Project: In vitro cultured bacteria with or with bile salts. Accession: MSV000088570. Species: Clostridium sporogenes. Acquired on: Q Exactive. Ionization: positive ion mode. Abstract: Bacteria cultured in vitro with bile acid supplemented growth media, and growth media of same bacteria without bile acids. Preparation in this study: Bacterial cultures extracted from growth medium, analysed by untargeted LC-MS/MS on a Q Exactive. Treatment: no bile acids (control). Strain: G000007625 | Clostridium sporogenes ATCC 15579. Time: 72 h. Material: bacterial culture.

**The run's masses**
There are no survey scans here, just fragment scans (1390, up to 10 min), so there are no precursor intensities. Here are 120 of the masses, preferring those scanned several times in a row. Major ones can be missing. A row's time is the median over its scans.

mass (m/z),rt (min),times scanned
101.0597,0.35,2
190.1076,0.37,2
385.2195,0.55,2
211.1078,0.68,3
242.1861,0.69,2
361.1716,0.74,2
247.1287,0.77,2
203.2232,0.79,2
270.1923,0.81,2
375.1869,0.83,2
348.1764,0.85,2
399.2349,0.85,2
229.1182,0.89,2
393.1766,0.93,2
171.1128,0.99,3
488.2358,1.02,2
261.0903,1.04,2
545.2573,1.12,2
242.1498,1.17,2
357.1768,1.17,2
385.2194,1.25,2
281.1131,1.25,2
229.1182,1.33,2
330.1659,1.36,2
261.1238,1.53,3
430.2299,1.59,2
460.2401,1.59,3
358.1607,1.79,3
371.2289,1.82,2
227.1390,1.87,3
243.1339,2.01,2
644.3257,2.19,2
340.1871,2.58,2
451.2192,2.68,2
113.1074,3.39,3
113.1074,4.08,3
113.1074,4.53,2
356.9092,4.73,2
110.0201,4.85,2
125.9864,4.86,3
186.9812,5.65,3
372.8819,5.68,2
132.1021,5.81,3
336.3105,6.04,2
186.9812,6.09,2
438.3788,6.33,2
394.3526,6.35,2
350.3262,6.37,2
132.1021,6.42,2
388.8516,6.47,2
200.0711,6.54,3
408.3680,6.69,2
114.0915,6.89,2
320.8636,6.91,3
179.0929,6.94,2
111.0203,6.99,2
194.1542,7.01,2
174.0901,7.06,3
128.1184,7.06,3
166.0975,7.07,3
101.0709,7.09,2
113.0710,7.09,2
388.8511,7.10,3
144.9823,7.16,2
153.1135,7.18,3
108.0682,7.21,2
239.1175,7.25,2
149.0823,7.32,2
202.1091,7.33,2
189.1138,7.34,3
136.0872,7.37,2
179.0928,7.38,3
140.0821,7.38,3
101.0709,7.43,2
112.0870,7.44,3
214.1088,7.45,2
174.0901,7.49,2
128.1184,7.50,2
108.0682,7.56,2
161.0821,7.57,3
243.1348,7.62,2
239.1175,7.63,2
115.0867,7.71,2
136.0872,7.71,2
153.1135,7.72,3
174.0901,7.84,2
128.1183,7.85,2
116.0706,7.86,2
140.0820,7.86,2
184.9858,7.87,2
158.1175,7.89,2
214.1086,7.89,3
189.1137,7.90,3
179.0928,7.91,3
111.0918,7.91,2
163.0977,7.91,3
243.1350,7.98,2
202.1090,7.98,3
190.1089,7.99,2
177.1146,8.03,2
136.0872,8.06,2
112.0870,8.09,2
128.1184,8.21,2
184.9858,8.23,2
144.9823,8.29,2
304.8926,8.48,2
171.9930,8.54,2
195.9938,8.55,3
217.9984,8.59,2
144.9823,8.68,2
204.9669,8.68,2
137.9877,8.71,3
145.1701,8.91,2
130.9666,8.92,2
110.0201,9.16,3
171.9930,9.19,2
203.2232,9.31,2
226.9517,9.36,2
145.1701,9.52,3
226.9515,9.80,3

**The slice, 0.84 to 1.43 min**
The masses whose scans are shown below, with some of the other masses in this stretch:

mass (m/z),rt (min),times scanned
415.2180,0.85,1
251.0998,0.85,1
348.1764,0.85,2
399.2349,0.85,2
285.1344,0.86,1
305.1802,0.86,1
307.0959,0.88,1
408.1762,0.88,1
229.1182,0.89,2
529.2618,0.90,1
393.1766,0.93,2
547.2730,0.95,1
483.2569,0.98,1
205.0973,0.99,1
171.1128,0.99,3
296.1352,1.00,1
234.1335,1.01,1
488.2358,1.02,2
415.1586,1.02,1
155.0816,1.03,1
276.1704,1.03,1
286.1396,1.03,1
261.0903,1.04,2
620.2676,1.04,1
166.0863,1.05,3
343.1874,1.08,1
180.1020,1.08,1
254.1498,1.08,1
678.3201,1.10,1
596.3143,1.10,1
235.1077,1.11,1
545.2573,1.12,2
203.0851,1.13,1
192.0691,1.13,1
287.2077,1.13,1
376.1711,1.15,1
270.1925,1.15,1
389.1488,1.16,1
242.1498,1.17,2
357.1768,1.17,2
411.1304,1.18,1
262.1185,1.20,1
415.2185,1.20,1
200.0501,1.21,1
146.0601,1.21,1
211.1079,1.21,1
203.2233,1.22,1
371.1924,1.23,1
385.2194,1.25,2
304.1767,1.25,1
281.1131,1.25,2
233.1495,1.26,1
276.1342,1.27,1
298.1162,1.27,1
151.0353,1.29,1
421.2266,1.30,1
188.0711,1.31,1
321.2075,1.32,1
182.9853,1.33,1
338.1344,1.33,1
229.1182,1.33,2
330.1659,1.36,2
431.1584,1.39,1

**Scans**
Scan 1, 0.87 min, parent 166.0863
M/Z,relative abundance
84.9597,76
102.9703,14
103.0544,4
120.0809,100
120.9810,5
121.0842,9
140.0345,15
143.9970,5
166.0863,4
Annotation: Likely formula C9H11NO2 ([M+H]+, ion C9H12NO2+). Some main peaks are unassigned, so the spectrum may be mixed.

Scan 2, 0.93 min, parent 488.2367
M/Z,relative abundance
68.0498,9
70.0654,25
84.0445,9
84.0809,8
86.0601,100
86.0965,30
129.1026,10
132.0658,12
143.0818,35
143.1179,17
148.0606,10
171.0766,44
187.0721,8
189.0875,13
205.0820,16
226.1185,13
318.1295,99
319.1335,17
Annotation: [M+H]+ of C20H33N5O9; a weak lead is CC(C)CC(NC(=O)CN)C(=O)N1CC(O)CC1C(=O)NCC(=O)NC(CCC(=O)O)C(=O)O or something close to it. (p = 0.51).
Peak assignments: m/z 68.0498 C4H6N+; m/z 70.0654 C4H8N+; m/z 84.0445 C4H6NO+; m/z 84.0809 C5H10N+; m/z 86.0601 C4H8NO+; m/z 86.0965 C5H12N+; m/z 129.1026 C6H13N2O+; m/z 132.0658 C5H10NO3+; m/z 143.0818 C6H11N2O2+; m/z 143.1179 C7H15N2O+; m/z 148.0606 C5H10NO4+; m/z 171.0766 C7H11N2O3+; m/z 187.0721 C7H11N2O4+; m/z 189.0875 C7H13N2O4+; m/z 205.0820 C7H13N2O5+; m/z 226.1185 C10H16N3O3+; m/z 318.1295 C12H20N3O7+
Chance of each structure for C20H33N5O9 [M+H]+: CC(C)CC(NC(=O)CN)C(=O)N1CC(O)CC1C(=O)NCC(=O)NC(CCC(=O)O)C(=O)O 0.41; CCC(C)C(NC(=O)CN)C(=O)N1CC(O)CC1C(=O)NCC(=O)NC(CCC(=O)O)C(=O)O (in silico) 0.04; none of these 0.55

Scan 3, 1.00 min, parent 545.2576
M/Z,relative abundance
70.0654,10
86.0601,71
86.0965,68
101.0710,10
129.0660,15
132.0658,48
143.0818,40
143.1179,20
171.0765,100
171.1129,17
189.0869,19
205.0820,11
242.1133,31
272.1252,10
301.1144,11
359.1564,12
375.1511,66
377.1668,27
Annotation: Likely formula C22H36N6O10 ([M+H]+, ion C22H37N6O10+). (p = 0.94).
Peak assignments: m/z 70.0654 C4H8N+; m/z 86.0601 C4H8NO+; m/z 86.0965 C5H12N+; m/z 101.0710 C4H9N2O+; m/z 129.0660 C5H9N2O2+; m/z 132.0658 C5H10NO3+; m/z 143.0818 C6H11N2O2+; m/z 143.1179 C7H15N2O+; m/z 171.0765 C7H11N2O3+; m/z 171.1129 C8H15N2O2+; m/z 189.0869 C7H13N2O4+; m/z 205.0820 C7H13N2O5+; m/z 242.1133 C10H16N3O4+; m/z 272.1252 C11H18N3O5+; m/z 359.1564 C14H23N4O7+; m/z 375.1511 C14H23N4O8+; m/z 377.1668 C14H25N4O8+

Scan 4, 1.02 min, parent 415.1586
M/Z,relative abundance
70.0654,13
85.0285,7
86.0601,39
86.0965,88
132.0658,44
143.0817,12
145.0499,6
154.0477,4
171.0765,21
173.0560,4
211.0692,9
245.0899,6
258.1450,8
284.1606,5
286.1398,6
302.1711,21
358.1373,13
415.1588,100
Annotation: Likely formula C18H24N4O6 ([M+Na]+, ion C18H24N4NaO6+). Another ion of the same compound would help confirm this. (p = 0.91).
Peak assignments: m/z 70.0654 C4H8N+; m/z 85.0285 C4H5O2+; m/z 86.0601 C4H8NO+; m/z 86.0965 C5H12N+; m/z 132.0658 C5H10NO3+; m/z 143.0817 C6H11N2O2+; m/z 145.0499 C6H9O4+; m/z 154.0477 C5H9NNaO3+; m/z 171.0765 C7H11N2O3+; m/z 173.0560 C6H9N2O4+; m/z 211.0692 C7H12N2NaO4+; m/z 245.0899 C11H14N2NaO3+; m/z 258.1450 C11H20N3O4+; m/z 284.1606 C13H22N3O4+; m/z 286.1398 C12H20N3O5+; m/z 358.1373 C16H21N3NaO5+ (loss of C2H3NO); m/z 415.1588 C18H24N4NaO6+ precursor

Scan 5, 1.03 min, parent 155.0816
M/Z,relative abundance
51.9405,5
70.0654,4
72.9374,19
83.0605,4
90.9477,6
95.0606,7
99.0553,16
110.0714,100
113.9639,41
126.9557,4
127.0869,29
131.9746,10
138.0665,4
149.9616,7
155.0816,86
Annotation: Best ion formula, uncertain: C7H11N2O2+.

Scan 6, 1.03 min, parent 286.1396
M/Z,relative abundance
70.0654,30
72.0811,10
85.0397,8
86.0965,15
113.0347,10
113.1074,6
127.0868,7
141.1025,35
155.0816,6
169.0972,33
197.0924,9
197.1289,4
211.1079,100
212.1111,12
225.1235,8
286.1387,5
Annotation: Composition C12H20N3O5+; not identified further. (p = 1.00).
Peak assignments: m/z 70.0654 C4H8N+; m/z 72.0811 C4H10N+; m/z 85.0397 C3H5N2O+; m/z 86.0965 C5H12N+; m/z 113.0347 C4H5N2O2+; m/z 113.1074 C6H13N2+; m/z 127.0868 C6H11N2O+; m/z 141.1025 C7H13N2O+; m/z 155.0816 C7H11N2O2+; m/z 169.0972 C8H13N2O2+; m/z 197.0924 C9H13N2O3+ (loss of C3H7NO2); m/z 197.1289 C10H17N2O2+ (loss of C2H3NO3); m/z 211.1079 C10H15N2O3+ (loss of C2H5NO2); m/z 225.1235 C11H17N2O3+ (loss of CH3NO2); m/z 286.1387 C12H20N3O5+ precursor

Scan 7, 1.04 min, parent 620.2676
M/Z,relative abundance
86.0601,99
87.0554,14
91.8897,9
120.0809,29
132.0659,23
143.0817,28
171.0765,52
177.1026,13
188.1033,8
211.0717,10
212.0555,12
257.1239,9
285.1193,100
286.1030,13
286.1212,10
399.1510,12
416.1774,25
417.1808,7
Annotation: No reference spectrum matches. Formula: undetermined. By mass alone: 171.0765 C7H11N2O3+, 143.0817 C6H11N2O2+, 132.0659 C5H10NO3+, 120.0809 C8H10N+, 87.0554 C3H7N2O+, 86.0601 C4H8NO+. Possible markers: 120.0809 (phenylalanine immonium).

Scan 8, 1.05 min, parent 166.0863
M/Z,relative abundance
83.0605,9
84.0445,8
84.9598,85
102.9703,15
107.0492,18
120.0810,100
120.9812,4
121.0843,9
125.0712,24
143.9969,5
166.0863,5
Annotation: [M+H]+ of C9H11NO2; best candidate, uncertain: Phenylalanine, NC(Cc1ccccc1)C(=O)O. Some main peaks are unassigned, so the spectrum may be mixed.

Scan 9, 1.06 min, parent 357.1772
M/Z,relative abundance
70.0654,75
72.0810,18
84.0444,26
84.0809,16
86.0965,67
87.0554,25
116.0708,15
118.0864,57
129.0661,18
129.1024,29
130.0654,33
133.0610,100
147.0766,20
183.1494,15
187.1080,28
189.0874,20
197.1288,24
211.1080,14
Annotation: Likely formula C15H24N4O6 ([M+H]+, ion C15H25N4O6+). (p = 0.80).
Peak assignments: m/z 70.0654 C4H8N+; m/z 72.0810 C4H10N+; m/z 84.0444 C4H6NO+; m/z 84.0809 C5H10N+; m/z 86.0965 C5H12N+; m/z 87.0554 C3H7N2O+; m/z 116.0708 C5H10NO2+; m/z 118.0864 C5H12NO2+; m/z 129.0661 C5H9N2O2+; m/z 129.1024 C6H13N2O+; m/z 130.0654 C9H8N+; m/z 133.0610 C4H9N2O3+; m/z 147.0766 C5H11N2O3+; m/z 183.1494 C10H19N2O+; m/z 187.1080 C8H15N2O3+; m/z 189.0874 C7H13N2O4+; m/z 197.1288 C10H17N2O2+; m/z 211.1080 C10H15N2O3+

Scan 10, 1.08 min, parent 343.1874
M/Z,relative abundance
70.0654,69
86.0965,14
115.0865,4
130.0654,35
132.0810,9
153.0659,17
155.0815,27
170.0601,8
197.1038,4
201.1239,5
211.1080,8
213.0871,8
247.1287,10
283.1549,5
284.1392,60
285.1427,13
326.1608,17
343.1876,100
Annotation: Best ion formula, uncertain: C17H23N6O2+. (p = 0.66).
Peak assignments: m/z 70.0654 C4H8N+; m/z 86.0965 C5H12N+; m/z 115.0865 C5H11N2O+; m/z 130.0654 C9H8N+; m/z 132.0810 C9H10N+; m/z 153.0659 C7H9N2O2+; m/z 155.0815 C7H11N2O2+; m/z 170.0601 C11H8NO+; m/z 197.1038 C8H13N4O2+; m/z 283.1549 C16H19N4O+ (loss of CH4N2O); m/z 284.1392 C16H18N3O2+ (loss of CH5N3); m/z 326.1608 C17H20N5O2+ (loss of NH3); m/z 343.1876 C17H23N6O2+ precursor
Chance of each structure for C17H22N6O2 [M+H]+: NC(N)=NCCCC1NC(=O)C(Cc2c[nH]c3ccccc23)NC1=O 0.35; none of these 0.65

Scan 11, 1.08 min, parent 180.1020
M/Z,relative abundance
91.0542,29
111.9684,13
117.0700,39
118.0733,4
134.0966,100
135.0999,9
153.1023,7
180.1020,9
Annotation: Composition C10H14NO2+; not identified further. Another ion of the same compound would help confirm this. (p = 0.95).
Peak assignments: m/z 91.0542 C7H7+ (loss of C3H7NO2); m/z 117.0700 C9H9+ (loss of CH5NO2); m/z 134.0966 C9H12N+ (loss of CH2O2); m/z 180.1020 C10H14NO2+ precursor

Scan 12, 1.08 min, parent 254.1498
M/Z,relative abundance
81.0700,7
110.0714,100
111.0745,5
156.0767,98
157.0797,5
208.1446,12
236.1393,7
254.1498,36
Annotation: [M+H]+ of C12H19N3O3; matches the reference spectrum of C(=O)(CCCCC)NC(Cc1c[nH]cn1)C(=O)O. The isomer His-C6:0 (CCCCCC(=O)NC(Cc1ncc[nH]1)C(=O)O) fits about as well.
Peak assignments: m/z 81.0700 C6H9+; m/z 110.0714 C5H8N3+; m/z 156.0767 C6H10N3O2+ (loss of C6H10O); m/z 208.1446 C11H18N3O+ (loss of CH2O2); m/z 236.1393 C12H18N3O2+ (loss of H2O); m/z 254.1498 C12H20N3O3+ precursor

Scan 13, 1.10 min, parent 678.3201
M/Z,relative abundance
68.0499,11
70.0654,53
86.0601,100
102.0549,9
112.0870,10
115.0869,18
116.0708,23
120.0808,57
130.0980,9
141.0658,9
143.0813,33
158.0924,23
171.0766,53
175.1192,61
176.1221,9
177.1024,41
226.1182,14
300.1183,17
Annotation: Likely formula C29H43N9O10 ([M+H]+, ion C29H44N9O10+). (p = 0.92). Likely class: Carboxylic acids and derivatives.
Peak assignments: m/z 68.0499 C4H6N+; m/z 70.0654 C4H8N+; m/z 86.0601 C4H8NO+; m/z 102.0549 C4H8NO2+; m/z 112.0870 C5H10N3+; m/z 115.0869 C5H11N2O+; m/z 116.0708 C5H10NO2+; m/z 120.0808 C8H10N+; m/z 130.0980 C5H12N3O+; m/z 141.0658 C6H9N2O2+; m/z 143.0813 C6H11N2O2+; m/z 158.0924 C6H12N3O2+; m/z 171.0766 C7H11N2O3+; m/z 175.1192 C6H15N4O2+; m/z 177.1024 C10H13N2O+; m/z 226.1182 C10H16N3O3+; m/z 300.1183 C12H18N3O6+
Chance of each structure for C29H43N9O10 [M+H]+: NCC(=O)NC(Cc1ccccc1)C(=O)N1CC(O)CC1C(=O)NCC(=O)NC(CCC(=O)O)C(=O)NC(CCCN=C(N)N)C(=O)O 0.22; none of these 0.78

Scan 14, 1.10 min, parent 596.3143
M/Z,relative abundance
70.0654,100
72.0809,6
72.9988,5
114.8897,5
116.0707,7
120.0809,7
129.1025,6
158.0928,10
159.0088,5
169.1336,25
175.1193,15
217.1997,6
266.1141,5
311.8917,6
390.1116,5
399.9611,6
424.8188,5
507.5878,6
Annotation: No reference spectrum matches. Tentative formulas, best first: C24H46N5O12+, score 0.13. By mass alone: 169.1336 C9H17N2O+, 129.1025 C6H13N2O+, 120.0809 C8H10N+, 116.0707 C5H10NO2+, 72.0809 C4H10N+, 70.0654 C4H8N+. Possible markers: 70.0654 (proline immonium).

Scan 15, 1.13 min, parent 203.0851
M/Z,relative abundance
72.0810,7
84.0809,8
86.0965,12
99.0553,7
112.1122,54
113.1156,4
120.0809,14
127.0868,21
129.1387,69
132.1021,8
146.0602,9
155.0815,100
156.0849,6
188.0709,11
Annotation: Best ion formula, uncertain: C8H15N2O2S+. The call may need more than this one scan. (p = 0.83).
Peak assignments: m/z 72.0810 C4H10N+; m/z 84.0809 C5H10N+; m/z 86.0965 C5H12N+; m/z 99.0553 C4H7N2O+; m/z 112.1122 C7H14N+ (loss of CHNO2S); m/z 120.0809 C8H10N+; m/z 127.0868 C6H11N2O+ (loss of C2H4OS); m/z 132.1021 C6H14NO2+ (loss of C2HNS); m/z 155.0815 C7H11N2O2+ (loss of CH4S)

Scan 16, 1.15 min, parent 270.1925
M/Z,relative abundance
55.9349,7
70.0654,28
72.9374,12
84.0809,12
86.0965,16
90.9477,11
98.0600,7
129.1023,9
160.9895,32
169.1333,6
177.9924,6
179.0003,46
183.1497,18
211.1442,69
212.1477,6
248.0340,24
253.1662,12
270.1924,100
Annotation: Best ion formula, uncertain: C12H24N5O2+. (p = 0.58).
Peak assignments: m/z 70.0654 C4H8N+; m/z 84.0809 C5H10N+; m/z 86.0965 C5H12N+; m/z 98.0600 C5H8NO+; m/z 129.1023 C6H13N2O+; m/z 169.1333 C9H17N2O+; m/z 183.1497 C10H19N2O+ (loss of C2H5N3O); m/z 211.1442 C11H19N2O2+ (loss of CH5N3); m/z 253.1662 C12H21N4O2+ (loss of NH3); m/z 270.1924 C12H24N5O2+ precursor
Chance of each structure for C12H23N5O2 [M+H]+: cyclo(L-Leu-Arg), CC(C)CC1NC(=O)C(CCCNC(=N)N)NC1=O 0.38; CCC(C)C1NC(=O)C(CCCNC(=N)N)NC1=O (in silico) 0.03; none of these 0.59

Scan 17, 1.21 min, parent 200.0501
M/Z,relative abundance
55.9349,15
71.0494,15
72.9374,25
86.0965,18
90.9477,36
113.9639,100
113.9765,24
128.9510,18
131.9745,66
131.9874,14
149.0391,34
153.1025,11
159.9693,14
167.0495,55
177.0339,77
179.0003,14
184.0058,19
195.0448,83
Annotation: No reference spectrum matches. Formula: undetermined. Losses from the precursor: C5H8 to 131.9874. By mass alone: 71.0494 C4H7O+.

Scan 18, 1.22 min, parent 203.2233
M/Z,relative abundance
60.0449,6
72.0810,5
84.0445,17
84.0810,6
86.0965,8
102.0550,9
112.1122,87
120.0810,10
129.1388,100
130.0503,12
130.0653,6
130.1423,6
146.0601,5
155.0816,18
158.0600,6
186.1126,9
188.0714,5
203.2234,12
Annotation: Likely Spermine, NCCCNCCCCNCCCN (C10H26N4, [M+H]+).

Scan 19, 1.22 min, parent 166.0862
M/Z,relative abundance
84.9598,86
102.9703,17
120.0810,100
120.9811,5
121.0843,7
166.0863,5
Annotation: [M+H]+ of C9H11NO2; best candidate, uncertain: Phenylalanine, NC(Cc1ccccc1)C(=O)O. Some main peaks are unassigned, so the spectrum may be mixed.

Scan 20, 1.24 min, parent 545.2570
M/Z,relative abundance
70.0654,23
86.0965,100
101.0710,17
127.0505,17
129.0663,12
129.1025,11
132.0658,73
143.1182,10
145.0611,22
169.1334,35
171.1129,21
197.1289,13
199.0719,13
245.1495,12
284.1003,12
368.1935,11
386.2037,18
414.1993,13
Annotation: Best ion formula, uncertain: C22H37N6O10+. A better scan would help confirm this. (p = 0.65).
Peak assignments: m/z 70.0654 C4H8N+; m/z 86.0965 C5H12N+; m/z 101.0710 C4H9N2O+; m/z 127.0505 C5H7N2O2+; m/z 129.0663 C5H9N2O2+; m/z 129.1025 C6H13N2O+; m/z 132.0658 C5H10NO3+; m/z 143.1182 C7H15N2O+; m/z 145.0611 C5H9N2O3+; m/z 169.1334 C9H17N2O+; m/z 171.1129 C8H15N2O2+; m/z 197.1289 C10H17N2O2+; m/z 245.1495 C11H21N2O4+; m/z 414.1993 C17H28N5O7+

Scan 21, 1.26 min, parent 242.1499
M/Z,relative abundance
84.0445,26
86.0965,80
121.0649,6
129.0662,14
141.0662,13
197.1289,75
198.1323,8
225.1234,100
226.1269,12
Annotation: [M+H]+ of C11H19N3O3; a weak lead is CC(C)CC1NC(=O)C(CCC(N)=O)NC1=O or something close to it. (p = 0.62).
Peak assignments: m/z 84.0445 C4H6NO+; m/z 86.0965 C5H12N+; m/z 121.0649 C8H9O+; m/z 129.0662 C5H9N2O2+; m/z 141.0662 C6H9N2O2+; m/z 197.1289 C10H17N2O2+ (loss of CH3NO); m/z 225.1234 C11H17N2O3+ (loss of NH3)

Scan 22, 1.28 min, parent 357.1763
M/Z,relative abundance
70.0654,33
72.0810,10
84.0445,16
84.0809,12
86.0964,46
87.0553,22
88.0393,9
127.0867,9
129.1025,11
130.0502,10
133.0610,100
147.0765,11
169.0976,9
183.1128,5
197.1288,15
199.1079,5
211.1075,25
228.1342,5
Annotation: Likely formula C15H24N4O6 ([M+H]+, ion C15H25N4O6+). (p = 0.82).
Peak assignments: m/z 70.0654 C4H8N+; m/z 72.0810 C4H10N+; m/z 84.0445 C4H6NO+; m/z 84.0809 C5H10N+; m/z 86.0964 C5H12N+; m/z 87.0553 C3H7N2O+; m/z 88.0393 C3H6NO2+; m/z 127.0867 C6H11N2O+; m/z 129.1025 C6H13N2O+; m/z 130.0502 C5H8NO3+; m/z 133.0610 C4H9N2O3+; m/z 147.0765 C5H11N2O3+; m/z 169.0976 C8H13N2O2+; m/z 183.1128 C9H15N2O2+; m/z 197.1288 C10H17N2O2+; m/z 199.1079 C9H15N2O3+; m/z 211.1075 C10H15N2O3+; m/z 228.1342 C10H18N3O3+

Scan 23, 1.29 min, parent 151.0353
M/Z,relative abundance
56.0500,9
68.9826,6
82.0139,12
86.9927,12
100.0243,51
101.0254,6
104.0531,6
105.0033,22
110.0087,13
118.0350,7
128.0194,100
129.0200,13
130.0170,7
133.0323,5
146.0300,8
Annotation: Probably not a sample metabolite as such: magnesium adduct ion, MgC5H7N2O2+. (p = 0.79)

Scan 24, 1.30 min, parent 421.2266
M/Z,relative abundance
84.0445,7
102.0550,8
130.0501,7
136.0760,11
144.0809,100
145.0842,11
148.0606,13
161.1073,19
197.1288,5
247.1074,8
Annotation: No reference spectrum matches. Tentative formulas, best first: C21H33N4O3S+, score 0.19. By mass alone: 161.1073 C10H13N2+, 144.0809 C10H10N+, 136.0760 C8H10NO+, 130.0501 C5H8NO3+, 102.0550 C4H8NO2+, 84.0445 C4H6NO+.

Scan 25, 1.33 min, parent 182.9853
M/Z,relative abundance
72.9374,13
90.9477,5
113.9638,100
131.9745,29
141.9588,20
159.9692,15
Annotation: Likely inorganic or metal-containing ion. (p = 0.80)

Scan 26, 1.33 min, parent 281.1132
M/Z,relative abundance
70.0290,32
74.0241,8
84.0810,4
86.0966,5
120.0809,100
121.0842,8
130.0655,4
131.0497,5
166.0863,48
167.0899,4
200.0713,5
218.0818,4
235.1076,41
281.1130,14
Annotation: [M+H]+ of C13H16N2O5; best candidate, uncertain: beta-aspartyl-phenylalanine, NC(CC(=O)NC(Cc1ccccc1)C(=O)O)C(=O)O. (p = 0.61).
Peak assignments: m/z 70.0290 C3H4NO+; m/z 74.0241 C2H4NO2+; m/z 84.0810 C5H10N+; m/z 86.0966 C5H12N+; m/z 120.0809 C8H10N+; m/z 130.0655 C9H8N+; m/z 131.0497 C9H7O+; m/z 166.0863 C9H12NO2+; m/z 200.0713 C12H10NO2+; m/z 218.0818 C12H12NO3+ (loss of CH5NO2); m/z 235.1076 C12H15N2O3+ (loss of CH2O2); m/z 281.1130 C13H17N2O5+ precursor
Chance of each structure for C13H16N2O5 [M+H]+: beta-aspartyl-phenylalanine, NC(CC(=O)NC(Cc1ccccc1)C(=O)O)C(=O)O 0.61; Asp-Phe, NC(CC(=O)O)C(=O)NC(Cc1ccccc1)C(=O)O 0.05; none of these 0.34

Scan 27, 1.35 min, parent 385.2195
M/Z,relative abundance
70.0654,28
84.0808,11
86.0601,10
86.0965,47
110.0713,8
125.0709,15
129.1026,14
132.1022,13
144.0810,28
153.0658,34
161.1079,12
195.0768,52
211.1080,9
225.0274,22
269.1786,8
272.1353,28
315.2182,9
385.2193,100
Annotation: Best ion formula, uncertain: C16H29N6O5+. A better scan would help confirm this. (p = 0.83).
Peak assignments: m/z 70.0654 C4H8N+; m/z 84.0808 C5H10N+; m/z 86.0601 C4H8NO+; m/z 86.0965 C5H12N+; m/z 110.0713 C5H8N3+; m/z 125.0709 C6H9N2O+; m/z 129.1026 C6H13N2O+; m/z 132.1022 C6H14NO2+; m/z 144.0810 C10H10N+; m/z 153.0658 C7H9N2O2+; m/z 161.1079 C10H13N2+; m/z 195.0768 C9H11N2O3+; m/z 211.1080 C10H15N2O3+; m/z 272.1353 C10H18N5O4+; m/z 385.2193 C16H29N6O5+ precursor

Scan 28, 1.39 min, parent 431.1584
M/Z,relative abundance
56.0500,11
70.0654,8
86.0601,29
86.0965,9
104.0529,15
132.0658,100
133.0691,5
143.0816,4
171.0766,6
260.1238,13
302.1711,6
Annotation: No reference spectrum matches. Formula: undetermined. By mass alone: 171.0766 C7H11N2O3+, 132.0658 C5H10NO3+, 86.0965 C5H12N+, 86.0601 C4H8NO+, 70.0654 C4H8N+, 56.0500 C3H6N+.

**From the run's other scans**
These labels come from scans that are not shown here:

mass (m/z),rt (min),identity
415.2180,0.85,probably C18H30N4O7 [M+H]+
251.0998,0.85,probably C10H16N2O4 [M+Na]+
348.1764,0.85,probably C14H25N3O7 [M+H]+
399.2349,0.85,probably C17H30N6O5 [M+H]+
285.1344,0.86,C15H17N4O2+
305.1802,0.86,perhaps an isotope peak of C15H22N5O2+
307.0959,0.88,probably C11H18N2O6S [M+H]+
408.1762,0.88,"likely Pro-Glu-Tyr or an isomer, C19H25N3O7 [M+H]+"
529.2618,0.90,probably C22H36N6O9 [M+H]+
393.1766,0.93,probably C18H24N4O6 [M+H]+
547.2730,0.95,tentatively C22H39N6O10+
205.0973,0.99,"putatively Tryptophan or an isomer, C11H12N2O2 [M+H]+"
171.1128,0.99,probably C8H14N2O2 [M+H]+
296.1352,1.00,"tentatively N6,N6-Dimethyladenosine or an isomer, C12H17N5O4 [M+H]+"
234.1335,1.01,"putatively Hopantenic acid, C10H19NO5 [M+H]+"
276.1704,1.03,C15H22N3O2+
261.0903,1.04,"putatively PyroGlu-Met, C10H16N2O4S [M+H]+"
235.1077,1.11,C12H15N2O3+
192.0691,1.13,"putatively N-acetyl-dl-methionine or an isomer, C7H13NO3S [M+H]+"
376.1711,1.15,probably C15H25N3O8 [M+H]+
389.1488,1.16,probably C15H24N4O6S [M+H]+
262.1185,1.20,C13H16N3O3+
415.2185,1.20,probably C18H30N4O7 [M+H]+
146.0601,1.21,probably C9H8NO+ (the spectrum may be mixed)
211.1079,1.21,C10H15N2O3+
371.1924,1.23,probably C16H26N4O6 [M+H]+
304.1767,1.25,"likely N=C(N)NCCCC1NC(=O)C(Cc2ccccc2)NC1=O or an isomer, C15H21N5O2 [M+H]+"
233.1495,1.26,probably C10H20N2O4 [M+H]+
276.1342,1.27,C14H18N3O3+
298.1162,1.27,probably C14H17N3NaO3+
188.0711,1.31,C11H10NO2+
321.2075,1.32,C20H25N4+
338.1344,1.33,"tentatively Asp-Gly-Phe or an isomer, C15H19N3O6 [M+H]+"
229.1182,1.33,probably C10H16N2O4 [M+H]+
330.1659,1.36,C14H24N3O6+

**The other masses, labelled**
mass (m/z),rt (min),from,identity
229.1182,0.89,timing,probably [M+H]+ of the molecule that gives 251.0998 (C10H16N2O4)
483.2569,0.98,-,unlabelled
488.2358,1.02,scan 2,"tentatively CC(C)CC(NC(=O)CN)C(=O)N1CC(O)CC1C(=O)NCC(=O)NC(CCC(=O)O)C(=O)O or an isomer, C20H33N5O9 [M+H]+"
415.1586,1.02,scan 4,probably C18H24N4O6 [M+Na]+
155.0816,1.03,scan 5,tentatively C7H11N2O2+
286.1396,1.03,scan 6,C12H20N3O5+
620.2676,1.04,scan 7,unlabelled
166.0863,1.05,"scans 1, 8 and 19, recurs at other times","tentatively Phenylalanine, C9H11NO2 [M+H]+ (the spectrum may be mixed) (perhaps background, or a peak's tail)"
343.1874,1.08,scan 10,tentatively C17H23N6O2+
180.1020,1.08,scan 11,probably C10H14NO2+
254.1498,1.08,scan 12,"putatively CCCCCC(=O)NC(Cc1c[nH]cn1)C(=O)O or an isomer, C12H19N3O3 [M+H]+"
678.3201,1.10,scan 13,probably C29H43N9O10 [M+H]+
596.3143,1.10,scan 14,unlabelled
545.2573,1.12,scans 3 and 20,probably C22H36N6O10 [M+H]+
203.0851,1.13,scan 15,tentatively C8H15N2O2S+
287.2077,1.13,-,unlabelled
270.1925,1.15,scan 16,tentatively C12H24N5O2+
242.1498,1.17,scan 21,"tentatively CC(C)CC1NC(=O)C(CCC(N)=O)NC1=O or an isomer, C11H19N3O3 [M+H]+"
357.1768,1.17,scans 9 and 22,probably C15H24N4O6 [M+H]+
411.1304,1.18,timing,probably [M+Na]+ of the molecule that gives 389.1488 (C15H24N4O6S)
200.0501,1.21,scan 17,unlabelled
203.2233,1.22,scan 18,"likely Spermine, C10H26N4 [M+H]+"
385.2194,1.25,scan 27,tentatively C16H29N6O5+
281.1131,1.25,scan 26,"tentatively beta-aspartyl-phenylalanine, C13H16N2O5 [M+H]+"
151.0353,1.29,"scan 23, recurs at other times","probably a magnesium adduct ion (perhaps background, or a peak's tail)"
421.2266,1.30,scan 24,unlabelled
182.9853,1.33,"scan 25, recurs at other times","probably an inorganic or metal-containing ion (perhaps background, or a peak's tail)"
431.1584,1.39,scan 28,unlabelled

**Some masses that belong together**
- At 0.85 min, 2 masses probably come from one molecule, C10H16N2O4: 251.0998 [M+Na]+ and 229.1182 [M+H]+.
- At 1.16 min, 2 masses probably come from one molecule, C15H24N4O6S: 389.1488 [M+H]+ and 411.1304 [M+Na]+.